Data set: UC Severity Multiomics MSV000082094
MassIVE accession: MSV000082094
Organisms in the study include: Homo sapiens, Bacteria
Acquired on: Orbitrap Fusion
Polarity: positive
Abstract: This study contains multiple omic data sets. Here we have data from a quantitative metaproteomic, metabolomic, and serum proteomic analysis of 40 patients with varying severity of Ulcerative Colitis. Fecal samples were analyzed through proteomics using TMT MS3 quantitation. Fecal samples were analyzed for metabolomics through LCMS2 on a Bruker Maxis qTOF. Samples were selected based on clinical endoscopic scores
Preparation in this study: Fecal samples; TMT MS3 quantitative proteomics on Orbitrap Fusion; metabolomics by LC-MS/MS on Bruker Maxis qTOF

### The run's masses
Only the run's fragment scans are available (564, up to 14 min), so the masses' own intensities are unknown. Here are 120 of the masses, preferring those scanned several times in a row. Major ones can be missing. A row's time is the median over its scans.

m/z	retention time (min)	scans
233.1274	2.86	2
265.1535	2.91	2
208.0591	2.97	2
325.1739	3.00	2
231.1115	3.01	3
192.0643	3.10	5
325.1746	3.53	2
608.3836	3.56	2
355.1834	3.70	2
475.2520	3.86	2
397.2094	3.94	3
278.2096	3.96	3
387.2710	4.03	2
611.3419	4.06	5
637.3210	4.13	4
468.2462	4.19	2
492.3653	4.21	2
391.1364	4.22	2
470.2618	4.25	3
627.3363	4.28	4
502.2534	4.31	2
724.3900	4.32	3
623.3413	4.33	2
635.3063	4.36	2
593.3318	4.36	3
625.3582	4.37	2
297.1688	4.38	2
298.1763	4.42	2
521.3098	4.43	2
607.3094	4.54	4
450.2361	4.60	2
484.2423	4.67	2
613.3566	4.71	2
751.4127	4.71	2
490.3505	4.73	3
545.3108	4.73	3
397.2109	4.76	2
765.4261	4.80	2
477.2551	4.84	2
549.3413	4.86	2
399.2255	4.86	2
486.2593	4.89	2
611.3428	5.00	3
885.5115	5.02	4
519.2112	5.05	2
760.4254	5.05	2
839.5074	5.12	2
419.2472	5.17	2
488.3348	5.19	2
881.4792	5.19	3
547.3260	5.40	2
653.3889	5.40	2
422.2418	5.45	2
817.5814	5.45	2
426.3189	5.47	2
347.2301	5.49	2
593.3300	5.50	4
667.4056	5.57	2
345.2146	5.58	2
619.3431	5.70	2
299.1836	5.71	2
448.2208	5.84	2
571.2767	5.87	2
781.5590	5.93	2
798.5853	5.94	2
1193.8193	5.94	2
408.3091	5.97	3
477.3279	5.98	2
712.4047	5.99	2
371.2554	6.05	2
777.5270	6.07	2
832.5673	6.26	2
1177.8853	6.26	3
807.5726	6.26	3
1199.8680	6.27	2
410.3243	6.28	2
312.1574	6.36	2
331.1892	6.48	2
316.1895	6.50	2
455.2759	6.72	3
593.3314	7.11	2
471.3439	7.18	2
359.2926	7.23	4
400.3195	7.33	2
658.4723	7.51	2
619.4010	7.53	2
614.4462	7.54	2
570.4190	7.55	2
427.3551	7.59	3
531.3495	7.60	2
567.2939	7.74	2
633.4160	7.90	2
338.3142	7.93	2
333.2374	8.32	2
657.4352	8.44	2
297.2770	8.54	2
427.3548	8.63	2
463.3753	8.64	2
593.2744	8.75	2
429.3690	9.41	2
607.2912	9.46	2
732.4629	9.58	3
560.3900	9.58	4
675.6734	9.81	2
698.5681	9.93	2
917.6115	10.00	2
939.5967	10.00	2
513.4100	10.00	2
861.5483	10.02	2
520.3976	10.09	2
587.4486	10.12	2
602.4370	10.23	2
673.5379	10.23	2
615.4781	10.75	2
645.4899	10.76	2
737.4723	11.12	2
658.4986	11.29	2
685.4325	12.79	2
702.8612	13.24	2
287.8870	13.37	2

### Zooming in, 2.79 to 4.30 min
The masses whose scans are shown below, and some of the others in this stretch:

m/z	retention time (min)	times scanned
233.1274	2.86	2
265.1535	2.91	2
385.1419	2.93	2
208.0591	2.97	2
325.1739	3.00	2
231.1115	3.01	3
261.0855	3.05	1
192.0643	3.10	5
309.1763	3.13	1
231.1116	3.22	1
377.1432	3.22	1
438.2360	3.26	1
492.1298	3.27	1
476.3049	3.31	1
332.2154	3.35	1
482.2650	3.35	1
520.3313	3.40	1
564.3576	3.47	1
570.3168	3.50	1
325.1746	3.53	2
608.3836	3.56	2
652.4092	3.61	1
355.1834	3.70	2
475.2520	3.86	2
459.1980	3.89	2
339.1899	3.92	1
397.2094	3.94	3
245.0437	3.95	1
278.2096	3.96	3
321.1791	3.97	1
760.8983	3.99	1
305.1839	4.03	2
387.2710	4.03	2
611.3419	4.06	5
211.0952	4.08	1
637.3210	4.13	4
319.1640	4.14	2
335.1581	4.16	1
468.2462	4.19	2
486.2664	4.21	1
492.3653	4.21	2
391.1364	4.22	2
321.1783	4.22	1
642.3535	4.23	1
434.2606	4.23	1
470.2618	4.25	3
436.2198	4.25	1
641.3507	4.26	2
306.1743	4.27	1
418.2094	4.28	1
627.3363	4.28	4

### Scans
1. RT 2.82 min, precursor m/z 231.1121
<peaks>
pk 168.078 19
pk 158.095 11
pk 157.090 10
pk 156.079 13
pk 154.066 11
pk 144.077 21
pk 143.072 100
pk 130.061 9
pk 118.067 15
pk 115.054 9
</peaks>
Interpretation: Ion C13H15N2O2+, likely [M+H]+ of C13H14N2O2; structure open. (p = 0.87). Class: Indoles and derivatives.
Candidates for C13H14N2O2 [M+H]+, with the chance of each: Tetrahydroharman-3-carboxylic acid, CC1NC(C(=O)O)Cc2c1[nH]c1ccccc21 (8%); 2-amino-3-(1-ethenylindol-3-yl)propanoic acid, C=Cn1cc(CC(N)C(=O)O)c2ccccc21 (3%); not listed (89%)
Assigned peaks: 115.054 = C9H7+; 154.066 = C11H8N+ loss of C2H7NO2; 158.095 = C11H12N+ loss of C2H3NO2

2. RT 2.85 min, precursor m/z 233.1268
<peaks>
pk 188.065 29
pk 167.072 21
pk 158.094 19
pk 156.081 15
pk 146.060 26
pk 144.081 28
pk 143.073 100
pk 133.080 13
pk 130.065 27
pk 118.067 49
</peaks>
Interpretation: Composition C13H17N2O2+; not identified further. (p = 0.98).
Assigned peaks: 130.065 = C9H8N+; 144.081 = C10H10N+ loss of C3H7NO2; 146.060 = C9H8NO+ loss of C4H9NO; 156.081 = C11H10N+ loss of C2H7NO2

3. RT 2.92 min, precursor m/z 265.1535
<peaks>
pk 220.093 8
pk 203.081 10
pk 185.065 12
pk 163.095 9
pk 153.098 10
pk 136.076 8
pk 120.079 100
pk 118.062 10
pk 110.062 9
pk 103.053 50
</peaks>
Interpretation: Ion C14H21N2O3+, likely [M+H]+ of C14H20N2O3; structure open.

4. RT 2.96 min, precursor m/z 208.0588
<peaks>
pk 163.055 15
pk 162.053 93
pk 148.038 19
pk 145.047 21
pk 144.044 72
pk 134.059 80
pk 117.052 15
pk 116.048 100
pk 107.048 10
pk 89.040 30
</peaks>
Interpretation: Ion C10H10NO4+, likely [M+H]+ of C10H9NO4; structure open. (p = 0.96). Class: Indoles and derivatives.
Candidates for C10H9NO4 [M+H]+, with the chance of each: 2-(7-hydroxy-2-oxo-1,3-dihydroindol-3-yl)acetic acid, O=C(O)CC1C(=O)Nc2c(O)cccc21 (14%); 2-(6-hydroxy-2-oxo-1,3-dihydroindol-3-yl)acetic acid, O=C(O)CC1C(=O)Nc2cc(O)ccc21 (5%); 2-(5-hydroxy-2-oxo-1,3-dihydroindol-3-yl)acetic acid, O=C(O)CC1C(=O)Nc2ccc(O)cc21 (in silico) (3%); not listed (78%)
Assigned peaks: 107.048 = C7H7O+; 116.048 = C8H6N+ loss of C2H4O4; 134.059 = C8H8NO+ loss of C2H2O3; 144.044 = C9H6NO+ loss of CH2O2 + H2O; 148.038 = C8H6NO2+ loss of C2H4O2; 162.053 = C9H8NO2+ loss of CH2O2

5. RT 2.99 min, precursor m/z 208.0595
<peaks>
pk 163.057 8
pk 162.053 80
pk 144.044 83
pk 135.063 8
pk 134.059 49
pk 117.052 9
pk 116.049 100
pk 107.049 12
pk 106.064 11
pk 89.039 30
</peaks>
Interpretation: Ion C10H10NO4+, likely [M+H]+ of C10H9NO4; structure open. (p = 0.97). Class: Indoles and derivatives.
Candidates for C10H9NO4 [M+H]+, with the chance of each: 2-(7-hydroxy-2-oxo-1,3-dihydroindol-3-yl)acetic acid, O=C(O)CC1C(=O)Nc2c(O)cccc21 (14%); 2-(6-hydroxy-2-oxo-1,3-dihydroindol-3-yl)acetic acid, O=C(O)CC1C(=O)Nc2cc(O)ccc21 (5%); 2-(5-hydroxy-2-oxo-1,3-dihydroindol-3-yl)acetic acid, O=C(O)CC1C(=O)Nc2ccc(O)cc21 (in silico) (3%); not listed (78%)
Assigned peaks: 89.039 = C7H5+; 106.064 = C7H8N+; 107.049 = C7H7O+; 116.049 = C8H6N+ loss of C2H4O4; 134.059 = C8H8NO+ loss of C2H2O3; 144.044 = C9H6NO+ loss of CH2O2 + H2O

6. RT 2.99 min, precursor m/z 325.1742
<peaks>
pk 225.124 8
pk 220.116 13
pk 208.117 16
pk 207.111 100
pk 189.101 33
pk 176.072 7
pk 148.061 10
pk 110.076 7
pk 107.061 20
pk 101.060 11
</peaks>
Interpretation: Best ion formula, uncertain: C16H25N2O5+. This scan alone may not settle the call. (p = 0.82).
Assigned peaks: 101.060 = C5H9O2+; 107.061 = C6H7N2+; 189.101 = C11H13N2O+; 207.111 = C11H15N2O2+; 220.116 = C9H18NO5+; 225.124 = C11H17N2O3+

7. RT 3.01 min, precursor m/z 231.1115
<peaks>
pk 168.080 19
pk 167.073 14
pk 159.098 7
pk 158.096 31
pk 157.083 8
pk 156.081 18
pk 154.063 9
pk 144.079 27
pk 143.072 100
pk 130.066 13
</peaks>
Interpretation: [M+H]+ of C13H14N2O2; best candidate, uncertain: Tetrahydroharman-3-carboxylic acid, CC1NC(C(=O)O)Cc2c1[nH]c1ccccc21. (p = 0.70). Class: Harmala alkaloids.
Candidates for C13H14N2O2 [M+H]+, with the chance of each: Tetrahydroharman-3-carboxylic acid, CC1NC(C(=O)O)Cc2c1[nH]c1ccccc21 (70%); CC1c2c([nH]c3ccccc23)CNC1C(=O)O (4%); not listed (26%)
Assigned peaks: 156.081 = C11H10N+ loss of C2H5NO2; 158.096 = C11H12N+ loss of C2H3NO2; 168.080 = C12H10N+ loss of CH5NO2

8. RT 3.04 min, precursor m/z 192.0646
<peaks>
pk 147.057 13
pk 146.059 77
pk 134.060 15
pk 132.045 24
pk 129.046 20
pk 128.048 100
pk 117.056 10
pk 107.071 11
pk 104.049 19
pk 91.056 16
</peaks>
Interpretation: Level 3: C10H9NO3 | [M+H]+ | (2-oxo-2,3-dihydro-1H-indol-3-yl)acetic acid or isomer | N1C(=O)C(CC(=O)O)c2ccccc21 The isomer 2-oxo-1,2,3,4-tetrahydroquinoline-4-carboxylic acid (O=C1CC(C(=O)O)c2ccccc2N1) fits about as well. (Organoheterocyclic compounds / Indoles and derivatives).
Assigned peaks: 104.049 = C7H6N+ loss of C3H4O3; 128.048 = C9H6N+ loss of CH2O2 + H2O; 132.045 = C8H6NO+ loss of C2H4O2; 146.059 = C9H8NO+ loss of CH2O2

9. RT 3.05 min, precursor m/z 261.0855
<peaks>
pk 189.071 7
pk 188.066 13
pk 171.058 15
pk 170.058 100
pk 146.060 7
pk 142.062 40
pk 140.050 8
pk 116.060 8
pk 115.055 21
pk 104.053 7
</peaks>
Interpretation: Ion C13H13N2O4+, likely [M+H]+ of C13H12N2O4; structure open. (p = 0.78).
Candidates for C13H12N2O4 [M+H]+, with the chance of each: O=C(O)C1Cc2c([nH]c3ccccc23)C(C(=O)O)N1 (23%); not listed (77%)
Assigned peaks: 115.055 = C9H7+; 140.050 = C10H6N+; 146.060 = C9H8NO+

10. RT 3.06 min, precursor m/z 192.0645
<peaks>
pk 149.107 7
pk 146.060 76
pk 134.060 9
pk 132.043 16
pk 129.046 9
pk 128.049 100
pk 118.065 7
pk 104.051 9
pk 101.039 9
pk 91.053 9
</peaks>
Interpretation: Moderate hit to (2-oxo-2,3-dihydro-1H-indol-3-yl)acetic acid, O=C(O)CC1C(=O)Nc2ccccc21; C10H9NO3 as [M+H]+. The formula is firmer than the structure. The isomer 2-oxo-1,2,3,4-tetrahydroquinoline-4-carboxylic acid (O=C1CC(C(=O)O)c2ccccc2N1) fits about as well.
Assigned peaks: 91.053 = C7H7+; 101.039 = C8H5+ loss of C2H5NO3; 118.065 = C8H8N+ loss of C2H2O3; 128.049 = C9H6N+ loss of CH2O2 + H2O; 132.043 = C8H6NO+ loss of C2H4O2; 146.060 = C9H8NO+ loss of CH2O2

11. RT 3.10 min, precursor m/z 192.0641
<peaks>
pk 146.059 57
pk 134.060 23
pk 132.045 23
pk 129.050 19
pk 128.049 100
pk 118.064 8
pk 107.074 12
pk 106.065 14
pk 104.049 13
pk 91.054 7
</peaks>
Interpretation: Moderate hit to (2-oxo-2,3-dihydro-1H-indol-3-yl)acetic acid, O=C(O)CC1C(=O)Nc2ccccc21; C10H9NO3 as [M+H]+. The formula is firmer than the structure. Alternative with the same formula: 2-oxo-1,2,3,4-tetrahydroquinoline-4-carboxylic acid (O=C1CC(C(=O)O)c2ccccc2N1). (Organoheterocyclic compounds / Indoles and derivatives).
Assigned peaks: 91.054 = C7H7+; 104.049 = C7H6N+ loss of C3H4O3; 118.064 = C8H8N+ loss of C2H2O3; 128.049 = C9H6N+ loss of CH2O2 + H2O; 132.045 = C8H6NO+ loss of C2H4O2; 146.059 = C9H8NO+ loss of CH2O2

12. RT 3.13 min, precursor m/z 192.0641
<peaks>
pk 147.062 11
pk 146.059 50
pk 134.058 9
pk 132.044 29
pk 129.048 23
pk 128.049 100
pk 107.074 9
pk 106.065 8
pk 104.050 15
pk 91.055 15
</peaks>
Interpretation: Tentative: (2-oxo-2,3-dihydro-1H-indol-3-yl)acetic acid (C10H9NO3, [M+H]+), O=C1Nc2ccccc2C1CC(=O)O, or a close isomer. The isomer 2-oxo-1,2,3,4-tetrahydroquinoline-4-carboxylic acid (O=C1CC(C(=O)O)c2ccccc2N1) fits about as well. Class: Organoheterocyclic compounds / Indoles and derivatives.
Assigned peaks: 91.055 = C7H7+; 104.050 = C7H6N+ loss of C3H4O3; 128.049 = C9H6N+ loss of CH2O2 + H2O; 132.044 = C8H6NO+ loss of C2H4O2; 146.059 = C9H8NO+ loss of CH2O2

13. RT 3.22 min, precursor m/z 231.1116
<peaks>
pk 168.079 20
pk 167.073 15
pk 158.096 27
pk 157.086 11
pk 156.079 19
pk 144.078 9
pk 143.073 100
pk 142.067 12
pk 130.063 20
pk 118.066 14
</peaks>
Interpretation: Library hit: Tetrahydroharman-3-carboxylic acid; C13H14N2O2; [M+H]+; CC1NC(C(=O)O)Cc2c1[nH]c1ccccc21.
Assigned peaks: 118.066 = C8H8N+; 130.063 = C9H8N+ indolylmethyl (quinolinium); 156.079 = C11H10N+ loss of C2H5NO2; 158.096 = C11H12N+ loss of C2H3NO2

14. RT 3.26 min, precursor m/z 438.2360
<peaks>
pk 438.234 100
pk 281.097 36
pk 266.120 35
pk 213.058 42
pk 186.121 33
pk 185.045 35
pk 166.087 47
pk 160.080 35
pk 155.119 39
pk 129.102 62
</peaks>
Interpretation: Composition C25H32N3O4+; not identified further. This scan alone may not settle the call.

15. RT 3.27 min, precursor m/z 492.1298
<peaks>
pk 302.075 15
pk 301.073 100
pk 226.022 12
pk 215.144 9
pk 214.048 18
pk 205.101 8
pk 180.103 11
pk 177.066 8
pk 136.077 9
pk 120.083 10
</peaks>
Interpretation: No annotation.

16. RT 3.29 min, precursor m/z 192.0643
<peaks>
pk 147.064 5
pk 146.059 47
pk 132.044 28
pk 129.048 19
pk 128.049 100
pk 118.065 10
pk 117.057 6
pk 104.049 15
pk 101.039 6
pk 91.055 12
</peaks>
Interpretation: (2-oxo-2,3-dihydro-1H-indol-3-yl)acetic acid, C10H9NO3, [M+H]+, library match (level 2). SMILES O=C(O)CC1C(=O)Nc2ccccc21 Alternative with the same formula: 2-oxo-1,2,3,4-tetrahydroquinoline-4-carboxylic acid (O=C1CC(C(=O)O)c2ccccc2N1).
Assigned peaks: 91.055 = C7H7+; 101.039 = C8H5+ loss of C2H5NO3; 104.049 = C7H6N+ loss of C3H4O3; 118.065 = C8H8N+ loss of C2H2O3; 128.049 = C9H6N+ loss of CH2O2 + H2O; 132.044 = C8H6NO+ loss of C2H4O2; 146.059 = C9H8NO+ loss of CH2O2

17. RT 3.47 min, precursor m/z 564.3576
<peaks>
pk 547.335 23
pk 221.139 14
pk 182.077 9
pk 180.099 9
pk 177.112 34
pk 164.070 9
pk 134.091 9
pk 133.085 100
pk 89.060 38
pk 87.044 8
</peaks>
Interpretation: Level 3: C24H50O13 | [M+NH4]+ | dodecaethylene glycol or isomer | OCCOCCOCCOCCOCCOCCOCCOCCOCCOCCOCCOCCO. Class: Organic oxygen compounds > Organooxygen compounds.
Assigned peaks: 87.044 = C4H7O2+; 89.060 = C4H9O2+; 133.085 = C6H13O3+; 177.112 = C8H17O4+; 221.139 = C10H21O5+

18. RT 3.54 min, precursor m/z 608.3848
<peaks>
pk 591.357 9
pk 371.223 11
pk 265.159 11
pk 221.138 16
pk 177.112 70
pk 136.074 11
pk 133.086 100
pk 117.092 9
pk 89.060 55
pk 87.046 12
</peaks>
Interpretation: [M+NH4]+ of C26H54O14, probably HO-PEG13-OH, OCCOCCOCCOCCOCCOCCOCCOCCOCCOCCOCCOCCOCCO. (p = 0.85). Class: Organooxygen compounds.
Candidates for C26H54O14 [M+NH4]+, with the chance of each: HO-PEG13-OH, OCCOCCOCCOCCOCCOCCOCCOCCOCCOCCOCCOCCOCCO (85%); not listed (15%)
Assigned peaks: 89.060 = C4H9O2+ from *CCOCCO; 133.086 = C6H13O3+ from *CCOCCOCCO; 177.112 = C8H17O4+ from *CCOCCOCCOCCO; 221.138 = C10H21O5+ from *CCOCCOCCOCCOCCO; 265.159 = C19H21O+; 371.223 = C16H35O9+ from *OCCOCCOCCOCCOCCOCCOCCOCCO; 591.357 = C26H55O14+ loss of NH3

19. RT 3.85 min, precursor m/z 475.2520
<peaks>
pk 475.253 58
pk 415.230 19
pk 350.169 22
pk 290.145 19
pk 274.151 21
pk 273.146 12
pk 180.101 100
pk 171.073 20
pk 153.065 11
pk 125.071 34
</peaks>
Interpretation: Neutral losses: C2H4O2 to 415.230. By mass alone: 125.071 C6H9N2O+.

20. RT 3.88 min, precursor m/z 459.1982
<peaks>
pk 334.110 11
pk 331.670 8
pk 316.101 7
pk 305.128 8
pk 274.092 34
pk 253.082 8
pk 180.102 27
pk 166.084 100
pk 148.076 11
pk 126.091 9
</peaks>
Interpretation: No annotation.

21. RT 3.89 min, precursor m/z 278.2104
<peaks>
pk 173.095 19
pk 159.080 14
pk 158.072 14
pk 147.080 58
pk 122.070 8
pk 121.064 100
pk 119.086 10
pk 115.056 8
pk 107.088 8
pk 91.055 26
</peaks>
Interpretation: Composition C17H28NO2+; not identified further. (p = 1.00).
Assigned peaks: 91.055 = C7H7+; 119.086 = C9H11+; 121.064 = C8H9O+; 147.080 = C10H11O+

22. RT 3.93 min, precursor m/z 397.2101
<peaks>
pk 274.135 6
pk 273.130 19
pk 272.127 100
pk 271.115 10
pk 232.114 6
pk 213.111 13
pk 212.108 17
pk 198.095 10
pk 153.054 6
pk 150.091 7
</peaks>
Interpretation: Ion C23H29N2O4+, likely [M+H]+ of C23H28N2O4; structure open. (p = 0.76).
Assigned peaks: 150.091 = C9H12NO+; 153.054 = C8H9O3+; 212.108 = C14H14NO+; 213.111 = C11H17O4+; 272.127 = C16H18NO3+

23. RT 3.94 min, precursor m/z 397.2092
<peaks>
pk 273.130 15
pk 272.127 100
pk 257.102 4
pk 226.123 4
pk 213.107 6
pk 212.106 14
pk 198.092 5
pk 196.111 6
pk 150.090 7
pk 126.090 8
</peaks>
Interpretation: Composition C23H29N2O4+; not identified further. (p = 0.97).
Assigned peaks: 126.090 = C7H12NO+; 150.090 = C9H12NO+; 196.111 = C14H14N+; 198.092 = C13H12NO+; 212.106 = C14H14NO+; 272.127 = C16H18NO3+

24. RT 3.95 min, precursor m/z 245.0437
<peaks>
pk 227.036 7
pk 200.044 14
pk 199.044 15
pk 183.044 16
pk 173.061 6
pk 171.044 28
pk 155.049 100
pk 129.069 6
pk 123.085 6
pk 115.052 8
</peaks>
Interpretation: Composition C13H9O5+; not identified further. (p = 0.92).
Assigned peaks: 129.069 = C10H9+; 155.049 = C11H7O+ loss of C2H2O4; 171.044 = C11H7O2+ loss of C2H2O3; 183.044 = C12H7O2+ loss of CH2O3

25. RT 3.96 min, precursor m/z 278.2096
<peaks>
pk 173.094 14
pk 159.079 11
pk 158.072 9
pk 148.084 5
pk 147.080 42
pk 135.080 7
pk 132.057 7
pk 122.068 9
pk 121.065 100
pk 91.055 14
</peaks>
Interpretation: Level 2: Venlafaxine | C17H27NO2 | [M+H]+ | COc1ccc(C(CN(C)C)C2(O)CCCCC2)cc1. Compound class: Benzenoids > Phenol ethers.
Assigned peaks: 121.065 = C8H9O+; 135.080 = C9H11O+; 147.080 = C10H11O+

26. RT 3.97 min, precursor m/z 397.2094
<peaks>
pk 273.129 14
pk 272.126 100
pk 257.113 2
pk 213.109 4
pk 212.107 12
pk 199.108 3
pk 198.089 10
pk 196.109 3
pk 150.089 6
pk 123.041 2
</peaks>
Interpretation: Composition C23H29N2O4+; not identified further. (p = 0.97).
Assigned peaks: 198.089 = C13H12NO+; 212.107 = C14H14NO+; 272.126 = C16H18NO3+

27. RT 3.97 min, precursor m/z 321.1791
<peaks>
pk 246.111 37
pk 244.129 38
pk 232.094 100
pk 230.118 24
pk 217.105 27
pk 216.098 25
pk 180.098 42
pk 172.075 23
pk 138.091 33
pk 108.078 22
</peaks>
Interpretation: Best ion formula, uncertain: C17H25N2O4+. (p = 0.56).
Assigned peaks: 138.091 = C8H12NO+; 172.075 = C11H10NO+; 230.118 = C14H16NO2+ loss of C3H9NO2; 232.094 = C13H14NO3+ loss of C4H11NO; 246.111 = C14H16NO3+ loss of C3H9NO

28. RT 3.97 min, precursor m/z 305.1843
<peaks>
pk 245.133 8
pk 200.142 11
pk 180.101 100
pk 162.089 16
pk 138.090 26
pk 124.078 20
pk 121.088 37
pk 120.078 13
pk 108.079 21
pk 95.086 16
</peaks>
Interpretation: Best ion formula, uncertain: C17H25N2O3+. (p = 0.66).
Assigned peaks: 95.086 = C7H11+; 108.079 = C7H10N+; 138.090 = C8H12NO+; 162.089 = C10H12NO+; 180.101 = C10H14NO2+; 200.142 = C14H18N+

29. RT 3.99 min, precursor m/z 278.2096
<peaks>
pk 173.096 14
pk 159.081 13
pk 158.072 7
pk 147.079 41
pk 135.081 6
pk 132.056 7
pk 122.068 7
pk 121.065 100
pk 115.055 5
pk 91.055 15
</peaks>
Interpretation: Venlafaxine, C17H27NO2, [M+H]+, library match (level 2). SMILES COc1ccc(C(CN(C)C)C2(O)CCCCC2)cc1. Compound class: Benzenoids > Phenol ethers.
Assigned peaks: 121.065 = C8H9O+; 135.081 = C9H11O+; 147.079 = C10H11O+

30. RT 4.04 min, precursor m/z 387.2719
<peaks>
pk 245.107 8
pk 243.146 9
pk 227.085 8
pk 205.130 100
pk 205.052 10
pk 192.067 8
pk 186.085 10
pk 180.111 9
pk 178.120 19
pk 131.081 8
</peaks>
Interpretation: Composition C20H36N4NaO2+; not identified further. This scan alone may not settle the call. (p = 0.95).
Assigned peaks: 178.120 = C9H17NNaO+; 205.130 = C10H18N2NaO+; 243.146 = C13H20N2NaO+

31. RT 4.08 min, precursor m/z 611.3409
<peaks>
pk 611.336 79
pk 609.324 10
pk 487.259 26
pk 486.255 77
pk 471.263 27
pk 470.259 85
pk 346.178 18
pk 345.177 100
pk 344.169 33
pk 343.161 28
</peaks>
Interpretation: Ion C33H47N4O7+, likely [M+H]+ of C33H46N4O7; structure open. (p = 0.87). Class: Tetrapyrroles and derivatives. This scan alone may not settle the call.
Candidates for C33H46N4O7 [M+H]+, with the chance of each: CCC1C(C=C2NC(Cc3[nH]c(CC4NC(=O)C(C(C)O)=C4C)c(C)c3CCC(=O)O)=C(CCC(=O)O)C2C)NC(=O)C1C (5%); CC=C1C(O)NC(Cc2[nH]c(C=c3[nH]c(=C(O)C4NC(=O)C(C)C4CC)c(C)c3CCC(=O)O)c(CCC(=O)O)c2C)C1C (5%); not listed (90%)
Assigned peaks: 343.161 = C14H23N4O6+; 344.169 = C16H26NO7+; 486.255 = C26H36N3O6+; 611.336 = precursor

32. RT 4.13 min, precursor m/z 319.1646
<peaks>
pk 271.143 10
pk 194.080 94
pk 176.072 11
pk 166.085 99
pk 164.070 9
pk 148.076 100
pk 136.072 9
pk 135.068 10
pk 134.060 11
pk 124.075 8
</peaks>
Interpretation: Ion C17H23N2O4+, likely [M+H]+ of C17H22N2O4; structure open. (p = 0.84).
Assigned peaks: 124.075 = C7H10NO+; 134.060 = C8H8NO+; 148.076 = C9H10NO+; 164.070 = C9H10NO2+; 166.085 = C9H12NO2+; 194.080 = C10H12NO3+; 271.143 = C16H19N2O2+ loss of CH4O2

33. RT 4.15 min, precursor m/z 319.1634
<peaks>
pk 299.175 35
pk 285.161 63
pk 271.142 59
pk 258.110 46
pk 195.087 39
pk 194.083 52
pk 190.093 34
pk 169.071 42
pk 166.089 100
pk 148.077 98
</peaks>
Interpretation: Composition C17H23N2O4+; not identified further. This scan alone may not settle the call.

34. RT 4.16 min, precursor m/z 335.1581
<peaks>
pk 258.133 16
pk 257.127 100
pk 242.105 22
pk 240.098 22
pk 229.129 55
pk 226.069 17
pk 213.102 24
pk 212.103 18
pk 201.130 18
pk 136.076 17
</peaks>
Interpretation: No annotation.

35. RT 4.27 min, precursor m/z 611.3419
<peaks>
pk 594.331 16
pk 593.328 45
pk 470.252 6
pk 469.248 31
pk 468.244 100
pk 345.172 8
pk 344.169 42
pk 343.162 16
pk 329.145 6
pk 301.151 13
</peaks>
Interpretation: Ion C33H47N4O7+, likely [M+H]+ of C33H46N4O7; structure open. (p = 0.99). Class: Tetrapyrroles and derivatives.
Candidates for C33H46N4O7 [M+H]+, with the chance of each: CCC1C(C=C2NC(Cc3[nH]c(CC4NC(=O)C(C(C)O)=C4C)c(C)c3CCC(=O)O)=C(CCC(=O)O)C2C)NC(=O)C1C (6%); CC=C1C(O)NC(Cc2[nH]c(C=c3[nH]c(=C(O)C4NC(=O)C(C)C4CC)c(C)c3CCC(=O)O)c(CCC(=O)O)c2C)C1C (6%); not listed (88%)
Assigned peaks: 329.145 = C13H21N4O6+; 344.169 = C16H26NO7+; 468.244 = C26H34N3O5+; 593.328 = C33H45N4O6+ loss of H2O

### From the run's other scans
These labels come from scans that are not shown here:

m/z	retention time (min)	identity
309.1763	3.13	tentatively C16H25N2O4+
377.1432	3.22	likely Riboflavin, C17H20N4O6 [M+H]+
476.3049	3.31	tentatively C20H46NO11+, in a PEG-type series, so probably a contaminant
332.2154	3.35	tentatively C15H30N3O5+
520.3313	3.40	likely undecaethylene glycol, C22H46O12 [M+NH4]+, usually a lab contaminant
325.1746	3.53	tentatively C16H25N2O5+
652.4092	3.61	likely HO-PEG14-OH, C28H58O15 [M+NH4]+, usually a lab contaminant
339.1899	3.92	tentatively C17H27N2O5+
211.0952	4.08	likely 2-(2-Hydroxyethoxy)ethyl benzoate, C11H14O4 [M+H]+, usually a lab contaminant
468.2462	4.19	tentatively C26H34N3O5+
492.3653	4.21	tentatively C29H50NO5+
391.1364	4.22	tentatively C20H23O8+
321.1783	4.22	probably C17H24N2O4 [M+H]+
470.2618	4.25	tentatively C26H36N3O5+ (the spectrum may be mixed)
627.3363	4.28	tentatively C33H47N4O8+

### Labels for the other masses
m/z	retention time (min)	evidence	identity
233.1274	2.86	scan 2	C13H17N2O2+
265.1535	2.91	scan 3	probably C14H20N2O3 [M+H]+
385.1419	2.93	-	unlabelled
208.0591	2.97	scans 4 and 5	probably C10H9NO4 [M+H]+
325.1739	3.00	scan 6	tentatively C16H25N2O5+
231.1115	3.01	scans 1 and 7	tentatively Tetrahydroharman-3-carboxylic acid, C13H14N2O2 [M+H]+
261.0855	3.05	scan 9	probably C13H12N2O4 [M+H]+
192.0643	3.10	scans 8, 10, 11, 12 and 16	putatively (2-oxo-2,3-dihydro-1H-indol-3-yl)acetic acid or an isomer, C10H9NO3 [M+H]+
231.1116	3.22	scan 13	putatively Tetrahydroharman-3-carboxylic acid, C13H14N2O2 [M+H]+
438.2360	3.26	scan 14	probably C25H32N3O4+
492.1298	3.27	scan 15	unlabelled
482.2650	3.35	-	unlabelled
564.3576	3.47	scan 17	tentatively dodecaethylene glycol or an isomer, C24H50O13 [M+NH4]+, usually a lab contaminant
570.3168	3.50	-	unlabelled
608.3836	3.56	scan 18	likely HO-PEG13-OH, C26H54O14 [M+NH4]+, usually a lab contaminant
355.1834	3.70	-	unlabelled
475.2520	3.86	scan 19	unlabelled
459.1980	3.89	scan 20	unlabelled
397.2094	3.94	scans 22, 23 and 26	probably C23H28N2O4 [M+H]+
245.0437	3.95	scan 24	C13H9O5+
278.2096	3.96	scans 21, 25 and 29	putatively Venlafaxine, C17H27NO2 [M+H]+
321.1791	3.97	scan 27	tentatively C17H25N2O4+
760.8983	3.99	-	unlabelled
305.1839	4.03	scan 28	tentatively C17H25N2O3+
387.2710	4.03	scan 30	probably C20H36N4NaO2+
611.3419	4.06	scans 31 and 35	probably C33H46N4O7 [M+H]+
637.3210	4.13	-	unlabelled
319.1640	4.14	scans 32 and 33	probably C17H22N2O4 [M+H]+
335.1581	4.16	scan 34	unlabelled
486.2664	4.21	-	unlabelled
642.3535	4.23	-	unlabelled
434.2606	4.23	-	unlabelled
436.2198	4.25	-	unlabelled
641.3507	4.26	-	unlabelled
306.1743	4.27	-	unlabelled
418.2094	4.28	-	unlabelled